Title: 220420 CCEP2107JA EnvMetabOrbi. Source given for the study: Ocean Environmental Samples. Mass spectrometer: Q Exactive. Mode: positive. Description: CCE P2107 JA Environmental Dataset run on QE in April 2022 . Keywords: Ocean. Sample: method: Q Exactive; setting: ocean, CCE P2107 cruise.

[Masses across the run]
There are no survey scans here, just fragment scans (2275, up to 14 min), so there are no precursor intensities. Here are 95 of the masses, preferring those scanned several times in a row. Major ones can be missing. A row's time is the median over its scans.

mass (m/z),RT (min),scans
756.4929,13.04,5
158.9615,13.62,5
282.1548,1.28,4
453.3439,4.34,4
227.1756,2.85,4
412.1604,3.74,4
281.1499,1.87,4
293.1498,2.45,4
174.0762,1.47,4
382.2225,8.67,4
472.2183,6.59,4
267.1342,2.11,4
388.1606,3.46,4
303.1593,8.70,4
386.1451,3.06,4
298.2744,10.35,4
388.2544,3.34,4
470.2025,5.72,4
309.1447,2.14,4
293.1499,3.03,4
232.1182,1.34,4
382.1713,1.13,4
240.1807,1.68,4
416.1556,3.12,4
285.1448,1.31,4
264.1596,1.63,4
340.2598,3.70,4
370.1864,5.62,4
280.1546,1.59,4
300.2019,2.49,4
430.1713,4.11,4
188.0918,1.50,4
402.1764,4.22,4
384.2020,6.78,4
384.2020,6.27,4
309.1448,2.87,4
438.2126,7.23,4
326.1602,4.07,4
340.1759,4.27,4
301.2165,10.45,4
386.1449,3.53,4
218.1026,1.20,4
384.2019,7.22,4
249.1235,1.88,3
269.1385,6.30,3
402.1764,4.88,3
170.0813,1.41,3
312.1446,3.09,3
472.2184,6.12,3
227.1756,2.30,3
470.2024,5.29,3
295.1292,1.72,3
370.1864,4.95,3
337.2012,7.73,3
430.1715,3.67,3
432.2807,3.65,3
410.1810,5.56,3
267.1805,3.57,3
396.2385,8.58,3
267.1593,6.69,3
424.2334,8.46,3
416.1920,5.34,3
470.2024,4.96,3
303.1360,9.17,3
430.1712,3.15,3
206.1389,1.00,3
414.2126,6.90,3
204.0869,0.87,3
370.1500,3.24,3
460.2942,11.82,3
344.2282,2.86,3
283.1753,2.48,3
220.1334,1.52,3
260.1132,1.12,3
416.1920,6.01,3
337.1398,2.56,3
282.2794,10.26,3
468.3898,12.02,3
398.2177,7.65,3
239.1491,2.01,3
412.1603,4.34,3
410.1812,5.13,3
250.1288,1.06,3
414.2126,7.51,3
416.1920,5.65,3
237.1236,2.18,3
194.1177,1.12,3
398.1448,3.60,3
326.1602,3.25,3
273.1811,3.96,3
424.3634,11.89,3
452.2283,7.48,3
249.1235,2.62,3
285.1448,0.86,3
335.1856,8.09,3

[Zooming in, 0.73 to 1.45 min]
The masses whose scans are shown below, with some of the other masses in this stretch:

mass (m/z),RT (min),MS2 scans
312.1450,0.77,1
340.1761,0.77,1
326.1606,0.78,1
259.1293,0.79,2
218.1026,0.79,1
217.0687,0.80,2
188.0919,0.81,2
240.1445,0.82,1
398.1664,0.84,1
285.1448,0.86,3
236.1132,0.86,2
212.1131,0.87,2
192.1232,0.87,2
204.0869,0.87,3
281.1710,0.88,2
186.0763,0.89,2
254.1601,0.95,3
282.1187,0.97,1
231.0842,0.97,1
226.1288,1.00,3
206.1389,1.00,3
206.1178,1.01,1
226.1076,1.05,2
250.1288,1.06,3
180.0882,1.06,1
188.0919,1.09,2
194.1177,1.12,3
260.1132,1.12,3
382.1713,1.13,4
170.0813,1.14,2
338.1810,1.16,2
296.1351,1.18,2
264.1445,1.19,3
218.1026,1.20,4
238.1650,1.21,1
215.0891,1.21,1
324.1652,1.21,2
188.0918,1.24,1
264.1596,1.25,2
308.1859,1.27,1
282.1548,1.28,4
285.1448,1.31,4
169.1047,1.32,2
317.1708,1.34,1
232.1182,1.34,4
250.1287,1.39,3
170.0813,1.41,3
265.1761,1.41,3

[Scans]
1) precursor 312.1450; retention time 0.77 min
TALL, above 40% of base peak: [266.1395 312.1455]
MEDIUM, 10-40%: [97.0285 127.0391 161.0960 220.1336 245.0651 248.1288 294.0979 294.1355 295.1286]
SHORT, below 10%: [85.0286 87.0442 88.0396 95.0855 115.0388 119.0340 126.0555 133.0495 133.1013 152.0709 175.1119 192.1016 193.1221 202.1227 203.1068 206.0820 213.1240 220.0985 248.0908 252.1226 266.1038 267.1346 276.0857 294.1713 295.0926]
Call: Tentatively Domoic acid, CC(=CC=CC(C)C(=O)O)C1CNC(C(=O)O)C1CC(=O)O or a related isomer (C15H21NO6, [M+H]+).
Peaks:
  85.0286 C4H5O2+
  87.0442 C4H7O2+
  88.0396 C3H6NO2+
  95.0855 C7H11+
  97.0285 C5H5O2+
  115.0388 C5H7O3+
  119.0340 C4H7O4+
  126.0555 C6H8NO2+
  127.0391 C6H7O3+
  133.0495 C5H9O4+
  133.1013 C10H13+
  152.0709 C8H10NO2+
  161.0960 C11H13O+
  175.1119 C12H15O+
  192.1016 C11H14NO2+
  193.1221 C12H17O2+
  202.1227 C13H16NO+
  203.1068 C13H15O2+
  206.0820 C11H12NO3+
  220.1336 C13H18NO2+
  248.1288 C14H18NO3+
  252.1226 C13H18NO4+
  266.1395 C14H20NO4+
  312.1455 C15H22NO6+ precursor
Chance of each structure for C15H21NO6 [M+H]+:
  Domoic acid, CC(=CC=CC(C)C(=O)O)C1CNC(C(=O)O)C1CC(=O)O 0.36
  something else 0.64

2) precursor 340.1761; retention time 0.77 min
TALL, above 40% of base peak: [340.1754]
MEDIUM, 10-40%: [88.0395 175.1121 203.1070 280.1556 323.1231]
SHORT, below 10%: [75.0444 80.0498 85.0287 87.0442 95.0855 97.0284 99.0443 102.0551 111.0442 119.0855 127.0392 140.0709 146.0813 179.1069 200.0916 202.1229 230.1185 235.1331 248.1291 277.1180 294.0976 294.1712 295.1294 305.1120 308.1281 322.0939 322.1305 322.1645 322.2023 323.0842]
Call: C17H26NO6+; most likely C17H25NO6 as [M+H]+. No structure assigned.
Peaks:
  75.0444 C3H7O2+
  80.0498 C5H6N+
  85.0287 C4H5O2+
  87.0442 C4H7O2+
  88.0395 C3H6NO2+
  95.0855 C7H11+
  97.0284 C5H5O2+
  99.0443 C5H7O2+
  102.0551 C4H8NO2+
  111.0442 C6H7O2+
  119.0855 C9H11+
  127.0392 C6H7O3+
  140.0709 C7H10NO2+
  146.0813 C6H12NO3+
  175.1121 C12H15O+
  179.1069 C11H15O2+
  200.0916 C9H14NO4+
  202.1229 C13H16NO+
  203.1070 C13H15O2+
  230.1185 C14H16NO2+
  235.1331 C14H19O3+
  248.1291 C14H18NO3+
  280.1556 C15H22NO4+
  294.1712 C16H24NO4+
  322.1645 C17H24NO5+
  340.1754 C17H26NO6+ precursor

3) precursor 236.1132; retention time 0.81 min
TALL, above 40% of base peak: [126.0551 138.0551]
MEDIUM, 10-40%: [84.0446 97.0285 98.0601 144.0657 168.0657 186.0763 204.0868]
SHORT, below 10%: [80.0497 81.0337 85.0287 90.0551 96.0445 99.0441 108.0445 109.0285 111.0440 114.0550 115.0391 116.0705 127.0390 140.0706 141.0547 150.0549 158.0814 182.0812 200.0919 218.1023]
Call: [M+H]+ of C9H17NO6; probably Methyl 2-acetamido-2-deoxy-glucopyranoside, COC1OC(CO)C(O)C(O)C1NC(C)=O or a near isomer. Class: Organooxygen compounds.
Peaks:
  84.0446 C4H6NO+
  96.0445 C5H6NO+
  97.0285 C5H5O2+
  98.0601 C5H8NO+
  126.0551 C6H8NO2+
  138.0551 C7H8NO2+
  140.0706 C7H10NO2+
  144.0657 C6H10NO3+
  168.0657 C8H10NO3+
  186.0763 C8H12NO4+
  204.0868 C8H14NO5+

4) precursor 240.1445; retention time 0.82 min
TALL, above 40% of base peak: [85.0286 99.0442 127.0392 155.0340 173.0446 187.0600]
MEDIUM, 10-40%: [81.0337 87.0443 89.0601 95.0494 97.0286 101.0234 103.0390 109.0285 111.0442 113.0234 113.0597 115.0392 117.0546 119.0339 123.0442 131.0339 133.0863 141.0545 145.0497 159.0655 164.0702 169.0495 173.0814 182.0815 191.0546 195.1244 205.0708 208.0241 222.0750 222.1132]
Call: Tentative composition C9H22NO6+. This spectrum alone may not be enough to confirm it.
Peaks:
  81.0337 C5H5O+
  85.0286 C4H5O2+
  87.0443 C4H7O2+
  89.0601 C4H9O2+
  95.0494 C6H7O+
  97.0286 C5H5O2+
  99.0442 C5H7O2+
  101.0234 C4H5O3+
  103.0390 C4H7O3+
  109.0285 C6H5O2+
  111.0442 C6H7O2+
  113.0234 C5H5O3+
  113.0597 C6H9O2+
  115.0392 C5H7O3+
  117.0546 C5H9O3+
  119.0339 C4H7O4+
  123.0442 C7H7O2+
  127.0392 C6H7O3+
  131.0339 C5H7O4+
  133.0863 C6H13O3+
  141.0545 C7H9O3+
  145.0497 C6H9O4+
  159.0655 C7H11O4+
  173.0814 C8H13O4+

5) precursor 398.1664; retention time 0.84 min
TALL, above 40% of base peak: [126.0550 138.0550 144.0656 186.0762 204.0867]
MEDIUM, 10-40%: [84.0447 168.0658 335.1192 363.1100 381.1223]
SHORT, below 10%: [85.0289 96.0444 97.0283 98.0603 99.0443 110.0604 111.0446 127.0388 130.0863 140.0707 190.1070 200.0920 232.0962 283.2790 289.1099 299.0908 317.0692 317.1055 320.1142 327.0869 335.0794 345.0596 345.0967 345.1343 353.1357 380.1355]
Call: Tentatively COC1C(O)C(CO)OC(OC2C(O)C(CO)OC(O)C2NC(C)=O)C1O or a related isomer (C15H27NO11, [M+H]+). Class: Organooxygen compounds.
Peaks:
  84.0447 C4H6NO+
  96.0444 C5H6NO+
  97.0283 C5H5O2+
  98.0603 C5H8NO+
  111.0446 C6H7O2+
  126.0550 C6H8NO2+
  127.0388 C6H7O3+
  130.0863 C6H12NO2+
  138.0550 C7H8NO2+
  140.0707 C7H10NO2+
  144.0656 C6H10NO3+
  168.0658 C8H10NO3+
  186.0762 C8H12NO4+
  190.1070 C8H16NO4+
  204.0867 C8H14NO5+

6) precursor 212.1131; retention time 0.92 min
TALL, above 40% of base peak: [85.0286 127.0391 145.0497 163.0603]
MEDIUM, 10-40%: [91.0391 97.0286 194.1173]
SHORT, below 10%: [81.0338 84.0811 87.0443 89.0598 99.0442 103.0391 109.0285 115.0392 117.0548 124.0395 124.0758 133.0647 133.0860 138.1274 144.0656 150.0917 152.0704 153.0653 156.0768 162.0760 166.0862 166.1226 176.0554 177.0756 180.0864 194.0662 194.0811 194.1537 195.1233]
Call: Tentatively Methyl beta-galactoside, COC1OC(CO)C(O)C(O)C1O or a related isomer (C7H14O6, [M+NH4]+). Class: Organooxygen compounds.
Peaks:
  85.0286 C4H5O2+
  89.0598 C4H9O2+
  91.0391 C3H7O3+
  97.0286 C5H5O2+
  99.0442 C5H7O2+
  109.0285 C6H5O2+
  127.0391 C6H7O3+
  145.0497 C6H9O4+
  163.0603 C6H11O5+

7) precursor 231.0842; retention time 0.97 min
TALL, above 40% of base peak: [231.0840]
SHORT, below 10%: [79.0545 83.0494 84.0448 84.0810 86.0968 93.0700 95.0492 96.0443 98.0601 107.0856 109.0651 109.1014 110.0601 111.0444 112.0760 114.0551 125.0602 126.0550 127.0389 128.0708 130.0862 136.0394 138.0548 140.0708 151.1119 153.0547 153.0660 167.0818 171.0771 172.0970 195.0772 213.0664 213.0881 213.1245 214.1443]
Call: By mass alone: 171.0771 C7H11N2O3+, 167.0818 C8H11N2O2+, 153.0660 C7H9N2O2+, 140.0708 C7H10NO2+, 138.0548 C7H8NO2+, 128.0708 C6H10NO2+, 126.0550 C6H8NO2+, 114.0551 C5H8NO2+, 112.0760 C6H10NO+, 110.0601 C6H8NO+, 107.0856 C8H11+, 98.0601 C5H8NO+, 96.0443 C5H6NO+, 95.0492 C6H7O+, 93.0700 C7H9+, 84.0810 C5H10N+, 84.0448 C4H6NO+, 79.0545 C6H7+. Possible markers: 84.0810 (lysine or pipecolate immonium), 84.0448 (glutamate or glutamine fragment). Formula: undetermined. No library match.

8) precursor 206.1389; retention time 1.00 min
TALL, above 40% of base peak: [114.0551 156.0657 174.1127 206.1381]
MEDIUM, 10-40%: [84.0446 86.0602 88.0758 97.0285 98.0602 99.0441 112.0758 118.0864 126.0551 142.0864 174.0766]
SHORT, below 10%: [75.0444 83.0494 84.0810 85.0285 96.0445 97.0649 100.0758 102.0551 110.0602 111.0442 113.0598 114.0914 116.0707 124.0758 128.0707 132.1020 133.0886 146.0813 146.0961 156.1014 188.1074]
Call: The ion is C9H20NO4+.
Peaks:
  75.0444 C3H7O2+
  83.0494 C5H7O+
  84.0446 C4H6NO+
  84.0810 C5H10N+
  85.0285 C4H5O2+
  86.0602 C4H8NO+
  88.0758 C4H10NO+
  96.0445 C5H6NO+
  97.0285 C5H5O2+
  97.0649 C6H9O+
  98.0602 C5H8NO+
  99.0441 C5H7O2+
  100.0758 C5H10NO+
  102.0551 C4H8NO2+
  110.0602 C6H8NO+
  111.0442 C6H7O2+
  112.0758 C6H10NO+
  113.0598 C6H9O2+
  114.0914 C6H12NO+
  116.0707 C5H10NO2+
  118.0864 C5H12NO2+
  124.0758 C7H10NO+
  126.0551 C6H8NO2+
  128.0707 C6H10NO2+
  132.1020 C6H14NO2+
  142.0864 C7H12NO2+
  146.0813 C6H12NO3+
  156.1014 C8H14NO2+
  174.1127 C8H16NO3+
  206.1381 C9H20NO4+ precursor

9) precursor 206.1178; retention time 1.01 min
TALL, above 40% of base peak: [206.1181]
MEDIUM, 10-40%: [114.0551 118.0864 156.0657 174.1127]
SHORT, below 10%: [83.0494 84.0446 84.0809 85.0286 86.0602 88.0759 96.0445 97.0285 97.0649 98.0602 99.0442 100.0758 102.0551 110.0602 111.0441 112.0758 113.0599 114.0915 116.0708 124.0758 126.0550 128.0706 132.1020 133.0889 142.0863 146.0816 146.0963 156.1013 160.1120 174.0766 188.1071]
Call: Tentative composition C12H16NO2+.
Peaks:
  83.0494 C5H7O+
  84.0446 C4H6NO+
  84.0809 C5H10N+
  85.0286 C4H5O2+
  86.0602 C4H8NO+
  88.0759 C4H10NO+
  96.0445 C5H6NO+
  97.0285 C5H5O2+
  97.0649 C6H9O+
  98.0602 C5H8NO+
  99.0442 C5H7O2+
  100.0758 C5H10NO+
  102.0551 C4H8NO2+
  110.0602 C6H8NO+
  111.0441 C6H7O2+
  112.0758 C6H10NO+
  113.0599 C6H9O2+
  114.0551 C5H8NO2+
  114.0915 C6H12NO+
  116.0708 C5H10NO2+
  118.0864 C5H12NO2+
  124.0758 C7H10NO+
  126.0550 C6H8NO2+
  128.0706 C6H10NO2+
  142.0863 C7H12NO2+
  146.0963 C10H12N+
  156.1013 C8H14NO2+
  160.1120 C11H14N+
  188.1071 C12H14NO+
  206.1181 C12H16NO2+ precursor

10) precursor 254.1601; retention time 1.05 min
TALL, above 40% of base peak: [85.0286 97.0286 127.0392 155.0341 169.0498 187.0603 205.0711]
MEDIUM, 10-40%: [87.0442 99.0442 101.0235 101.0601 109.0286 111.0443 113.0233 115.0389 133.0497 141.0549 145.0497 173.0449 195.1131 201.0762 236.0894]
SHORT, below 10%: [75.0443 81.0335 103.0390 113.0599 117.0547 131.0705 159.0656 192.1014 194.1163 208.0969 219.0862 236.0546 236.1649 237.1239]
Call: Tentative composition C10H24NO6+. This spectrum alone may not be enough to confirm it.
Peaks:
  75.0443 C3H7O2+
  81.0335 C5H5O+
  85.0286 C4H5O2+
  87.0442 C4H7O2+
  97.0286 C5H5O2+
  99.0442 C5H7O2+
  101.0235 C4H5O3+
  101.0601 C5H9O2+
  103.0390 C4H7O3+
  109.0286 C6H5O2+
  111.0443 C6H7O2+
  113.0233 C5H5O3+
  113.0599 C6H9O2+
  115.0389 C5H7O3+
  117.0547 C5H9O3+
  127.0392 C6H7O3+
  131.0705 C6H11O3+
  133.0497 C5H9O4+
  141.0549 C7H9O3+
  159.0656 C7H11O4+
Chance of each structure for C10H20O6 [M+NH4]+:
  2-[2-(2-methoxyethoxy)ethoxy]ethyl 2-methoxyacetate, COCCOCCOCCOC(=O)COC 0.08
  methyl 2-[2-[2-(2-methoxyethoxy)ethoxy]ethoxy]acetate, COCCOCCOCCOCC(=O)OC 0.07
  COCCOCCOCCOC(=O)C(C)O (in silico) 0.07
  something else 0.78

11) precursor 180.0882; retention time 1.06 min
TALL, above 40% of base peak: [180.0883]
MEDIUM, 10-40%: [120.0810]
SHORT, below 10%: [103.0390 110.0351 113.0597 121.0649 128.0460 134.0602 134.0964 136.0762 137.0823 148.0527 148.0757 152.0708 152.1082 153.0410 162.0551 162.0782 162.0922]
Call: C7H10N5O+; most likely C7H9N5O as [M+H]+. No structure assigned.

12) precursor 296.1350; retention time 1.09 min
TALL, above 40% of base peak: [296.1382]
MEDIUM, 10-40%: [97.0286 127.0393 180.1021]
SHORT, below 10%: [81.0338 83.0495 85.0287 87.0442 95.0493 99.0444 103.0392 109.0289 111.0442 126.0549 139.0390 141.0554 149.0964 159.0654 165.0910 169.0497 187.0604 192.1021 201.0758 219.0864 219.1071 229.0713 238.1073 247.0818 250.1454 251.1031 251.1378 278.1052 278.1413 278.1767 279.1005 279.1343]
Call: By mass alone: 159.0654 C7H11O4+, 126.0549 C6H8NO2+, 103.0392 C4H7O3+, 99.0444 C5H7O2+, 95.0493 C6H7O+, 87.0442 C4H7O2+, 85.0287 C4H5O2+, 83.0495 C5H7O+, 81.0338 C5H5O+. Formula: undetermined. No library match.

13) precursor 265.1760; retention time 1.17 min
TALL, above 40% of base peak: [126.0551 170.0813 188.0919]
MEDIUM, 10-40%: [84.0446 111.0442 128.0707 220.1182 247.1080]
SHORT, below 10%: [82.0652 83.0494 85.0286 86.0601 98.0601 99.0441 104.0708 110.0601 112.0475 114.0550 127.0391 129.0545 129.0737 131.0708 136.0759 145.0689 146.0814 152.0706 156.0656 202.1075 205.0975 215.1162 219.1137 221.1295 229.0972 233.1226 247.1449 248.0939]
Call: C11H25N2O5+; most likely C11H21NO5 as [M+NH4]+. No structure assigned.
Peaks:
  83.0494 C5H7O+
  84.0446 C4H6NO+
  85.0286 C4H5O2+
  110.0601 C6H8NO+
  111.0442 C6H7O2+
  126.0551 C6H8NO2+
  128.0707 C6H10NO2+
  146.0814 C6H12NO3+
  152.0706 C8H10NO2+
  170.0813 C8H12NO3+
  188.0919 C8H14NO4+
  220.1182 C9H18NO5+

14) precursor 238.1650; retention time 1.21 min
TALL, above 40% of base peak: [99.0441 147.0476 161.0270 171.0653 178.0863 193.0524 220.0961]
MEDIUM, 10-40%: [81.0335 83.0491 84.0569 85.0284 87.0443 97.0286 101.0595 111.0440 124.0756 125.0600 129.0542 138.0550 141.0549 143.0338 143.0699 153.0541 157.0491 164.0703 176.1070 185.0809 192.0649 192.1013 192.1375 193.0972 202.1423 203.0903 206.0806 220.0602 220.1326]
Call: Formula: undetermined. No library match.

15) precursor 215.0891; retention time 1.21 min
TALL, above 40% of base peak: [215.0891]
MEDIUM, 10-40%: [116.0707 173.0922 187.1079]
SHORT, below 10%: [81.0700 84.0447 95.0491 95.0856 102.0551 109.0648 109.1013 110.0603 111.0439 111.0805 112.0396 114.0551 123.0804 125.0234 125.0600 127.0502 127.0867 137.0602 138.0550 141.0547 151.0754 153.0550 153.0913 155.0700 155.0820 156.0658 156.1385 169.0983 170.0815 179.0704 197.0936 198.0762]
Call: C8H16NaO5+; most likely C8H16O5 as [M+Na]+. No structure assigned.

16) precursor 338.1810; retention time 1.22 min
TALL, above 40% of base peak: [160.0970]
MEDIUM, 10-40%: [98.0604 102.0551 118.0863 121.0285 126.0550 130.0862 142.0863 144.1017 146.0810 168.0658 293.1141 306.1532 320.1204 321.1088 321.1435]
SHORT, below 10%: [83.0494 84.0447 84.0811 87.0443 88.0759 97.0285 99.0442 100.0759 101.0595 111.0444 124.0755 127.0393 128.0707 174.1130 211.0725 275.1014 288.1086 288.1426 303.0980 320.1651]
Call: C14H28NO8+; most likely C14H27NO8 as [M+H]+. No structure assigned.
Peaks:
  83.0494 C5H7O+
  84.0447 C4H6NO+
  84.0811 C5H10N+
  87.0443 C4H7O2+
  88.0759 C4H10NO+
  97.0285 C5H5O2+
  98.0604 C5H8NO+
  99.0442 C5H7O2+
  100.0759 C5H10NO+
  101.0595 C5H9O2+
  102.0551 C4H8NO2+
  111.0444 C6H7O2+
  118.0863 C5H12NO2+
  121.0285 C7H5O2+
  124.0755 C7H10NO+
  126.0550 C6H8NO2+
  127.0393 C6H7O3+
  128.0707 C6H10NO2+
  130.0862 C6H12NO2+
  142.0863 C7H12NO2+
  144.1017 C7H14NO2+
  146.0810 C6H12NO3+
  160.0970 C7H14NO3+
  168.0658 C8H10NO3+
  174.1130 C8H16NO3+

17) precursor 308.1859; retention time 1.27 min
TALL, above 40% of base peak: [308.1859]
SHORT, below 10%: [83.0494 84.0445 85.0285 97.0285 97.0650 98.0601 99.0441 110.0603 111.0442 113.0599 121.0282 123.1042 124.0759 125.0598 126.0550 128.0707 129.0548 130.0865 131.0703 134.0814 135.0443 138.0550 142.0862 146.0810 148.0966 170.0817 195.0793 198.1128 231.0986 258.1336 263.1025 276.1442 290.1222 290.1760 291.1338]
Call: Tentative composition C17H26NO4+. This spectrum alone may not be enough to confirm it.
Peaks:
  83.0494 C5H7O+
  85.0285 C4H5O2+
  97.0285 C5H5O2+
  97.0650 C6H9O+
  99.0441 C5H7O2+
  111.0442 C6H7O2+
  113.0599 C6H9O2+
  121.0282 C7H5O2+
  125.0598 C7H9O2+
  129.0548 C6H9O3+
  131.0703 C6H11O3+
  135.0443 C8H7O2+
  170.0817 C8H12NO3+
  198.1128 C10H16NO3+
  290.1760 C17H24NO3+
  308.1859 C17H26NO4+ precursor

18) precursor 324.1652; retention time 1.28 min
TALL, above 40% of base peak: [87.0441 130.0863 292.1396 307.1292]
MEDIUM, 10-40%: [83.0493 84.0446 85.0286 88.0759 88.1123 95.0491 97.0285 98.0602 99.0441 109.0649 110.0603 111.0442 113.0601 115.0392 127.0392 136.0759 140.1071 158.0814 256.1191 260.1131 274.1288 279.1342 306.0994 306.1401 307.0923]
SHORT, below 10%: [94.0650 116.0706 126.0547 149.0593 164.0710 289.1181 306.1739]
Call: Tentative composition C13H26NO8+.
Peaks:
  83.0493 C5H7O+
  84.0446 C4H6NO+
  85.0286 C4H5O2+
  87.0441 C4H7O2+
  88.0759 C4H10NO+
  88.1123 C5H14N+
  94.0650 C6H8N+
  95.0491 C6H7O+
  97.0285 C5H5O2+
  98.0602 C5H8NO+
  99.0441 C5H7O2+
  109.0649 C7H9O+
  110.0603 C6H8NO+
  111.0442 C6H7O2+
  113.0601 C6H9O2+
  115.0392 C5H7O3+
  116.0706 C5H10NO2+
  126.0547 C6H8NO2+
  127.0392 C6H7O3+
  130.0863 C6H12NO2+
  136.0759 C8H10NO+
  140.1071 C8H14NO+
  149.0593 C9H9O2+
  158.0814 C7H12NO3+
  164.0710 C9H10NO2+
  256.1191 C12H18NO5+
  260.1131 C11H18NO6+
  274.1288 C12H20NO6+
  292.1396 C12H22NO7+

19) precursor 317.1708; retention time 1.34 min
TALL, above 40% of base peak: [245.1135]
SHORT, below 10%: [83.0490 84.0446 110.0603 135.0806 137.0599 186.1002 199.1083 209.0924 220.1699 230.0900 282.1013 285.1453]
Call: C14H25N2O6+; most likely C14H24N2O6 as [M+H]+. No structure assigned. Class: Carboxylic acids and derivatives.
Peaks:
  245.1135 C10H17N2O5+

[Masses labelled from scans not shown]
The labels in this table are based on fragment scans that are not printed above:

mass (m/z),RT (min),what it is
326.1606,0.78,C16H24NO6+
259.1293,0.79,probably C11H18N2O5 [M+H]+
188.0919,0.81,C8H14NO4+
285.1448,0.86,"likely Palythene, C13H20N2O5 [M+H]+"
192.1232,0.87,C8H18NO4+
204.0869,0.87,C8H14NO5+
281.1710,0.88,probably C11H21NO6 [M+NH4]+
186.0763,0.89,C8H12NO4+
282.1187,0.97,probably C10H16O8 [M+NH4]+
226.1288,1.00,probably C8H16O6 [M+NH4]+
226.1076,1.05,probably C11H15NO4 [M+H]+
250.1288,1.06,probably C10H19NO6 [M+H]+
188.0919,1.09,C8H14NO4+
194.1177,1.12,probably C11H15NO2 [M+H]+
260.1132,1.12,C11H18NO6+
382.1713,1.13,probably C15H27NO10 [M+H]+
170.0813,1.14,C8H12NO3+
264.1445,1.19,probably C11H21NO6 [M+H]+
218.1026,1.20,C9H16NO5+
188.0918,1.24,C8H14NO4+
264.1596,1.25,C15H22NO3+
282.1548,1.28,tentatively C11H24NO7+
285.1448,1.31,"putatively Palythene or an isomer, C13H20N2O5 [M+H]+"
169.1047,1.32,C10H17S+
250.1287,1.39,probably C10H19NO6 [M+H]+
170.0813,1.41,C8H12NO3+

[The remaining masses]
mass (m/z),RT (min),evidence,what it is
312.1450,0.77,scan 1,"tentatively Domoic acid or an isomer, C15H21NO6 [M+H]+"
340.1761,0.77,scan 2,probably C17H25NO6 [M+H]+
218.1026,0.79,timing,probably [M+H-H2O]+ of the molecule that gives 236.1132 (likely Methyl 2-acetamido-2-deoxy-glucopyranoside or an isomer)
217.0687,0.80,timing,probably [M+Na]+ of the molecule that gives 212.1131 (tentatively Methyl beta-galactoside or an isomer)
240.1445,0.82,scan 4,tentatively C9H22NO6+
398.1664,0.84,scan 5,"tentatively COC1C(O)C(CO)OC(OC2C(O)C(CO)OC(O)C2NC(C)=O)C1O or an isomer, C15H27NO11 [M+H]+"
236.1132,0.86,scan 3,"likely Methyl 2-acetamido-2-deoxy-glucopyranoside or an isomer, C9H17NO6 [M+H]+"
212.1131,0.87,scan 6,"tentatively Methyl beta-galactoside or an isomer, C7H14O6 [M+NH4]+"
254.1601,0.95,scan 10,tentatively C10H24NO6+
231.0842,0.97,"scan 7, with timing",probably [M+Na]+ of the molecule that gives 226.1288 (C8H16O6)
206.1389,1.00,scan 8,C9H20NO4+
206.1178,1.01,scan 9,tentatively C12H16NO2+
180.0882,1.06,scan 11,probably C7H9N5O [M+H]+
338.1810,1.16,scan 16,probably C14H27NO8 [M+H]+
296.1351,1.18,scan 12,unknown
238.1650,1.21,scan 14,unknown
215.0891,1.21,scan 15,probably C8H16O5 [M+Na]+
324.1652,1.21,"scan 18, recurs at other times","tentatively C13H26NO8+ (perhaps background, or a peak's tail)"
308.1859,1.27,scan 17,tentatively C17H26NO4+
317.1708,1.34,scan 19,probably C14H24N2O6 [M+H]+
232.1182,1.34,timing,probably [M+H-H2O]+ of the molecule that gives 250.1287 (C10H19NO6)
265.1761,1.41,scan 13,probably C11H21NO5 [M+NH4]+

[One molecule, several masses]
- At 0.86 min, 2 masses probably come from one molecule, likely Methyl 2-acetamido-2-deoxy-glucopyranoside or an isomer (C9H17NO6): 236.1132 [M+H]+ and 218.1026 [M+H-H2O]+.
- At 0.87 min, 2 masses probably come from one molecule, tentatively Methyl beta-galactoside or an isomer (C7H14O6): 212.1131 [M+NH4]+ and 217.0687 [M+Na]+.
- At 1.00 min, 2 masses probably come from one molecule, C8H16O6: 226.1288 [M+NH4]+ and 231.0842 [M+Na]+.
- At 1.39 min, 2 masses probably come from one molecule, C10H19NO6: 250.1287 [M+H]+ and 232.1182 [M+H-H2O]+.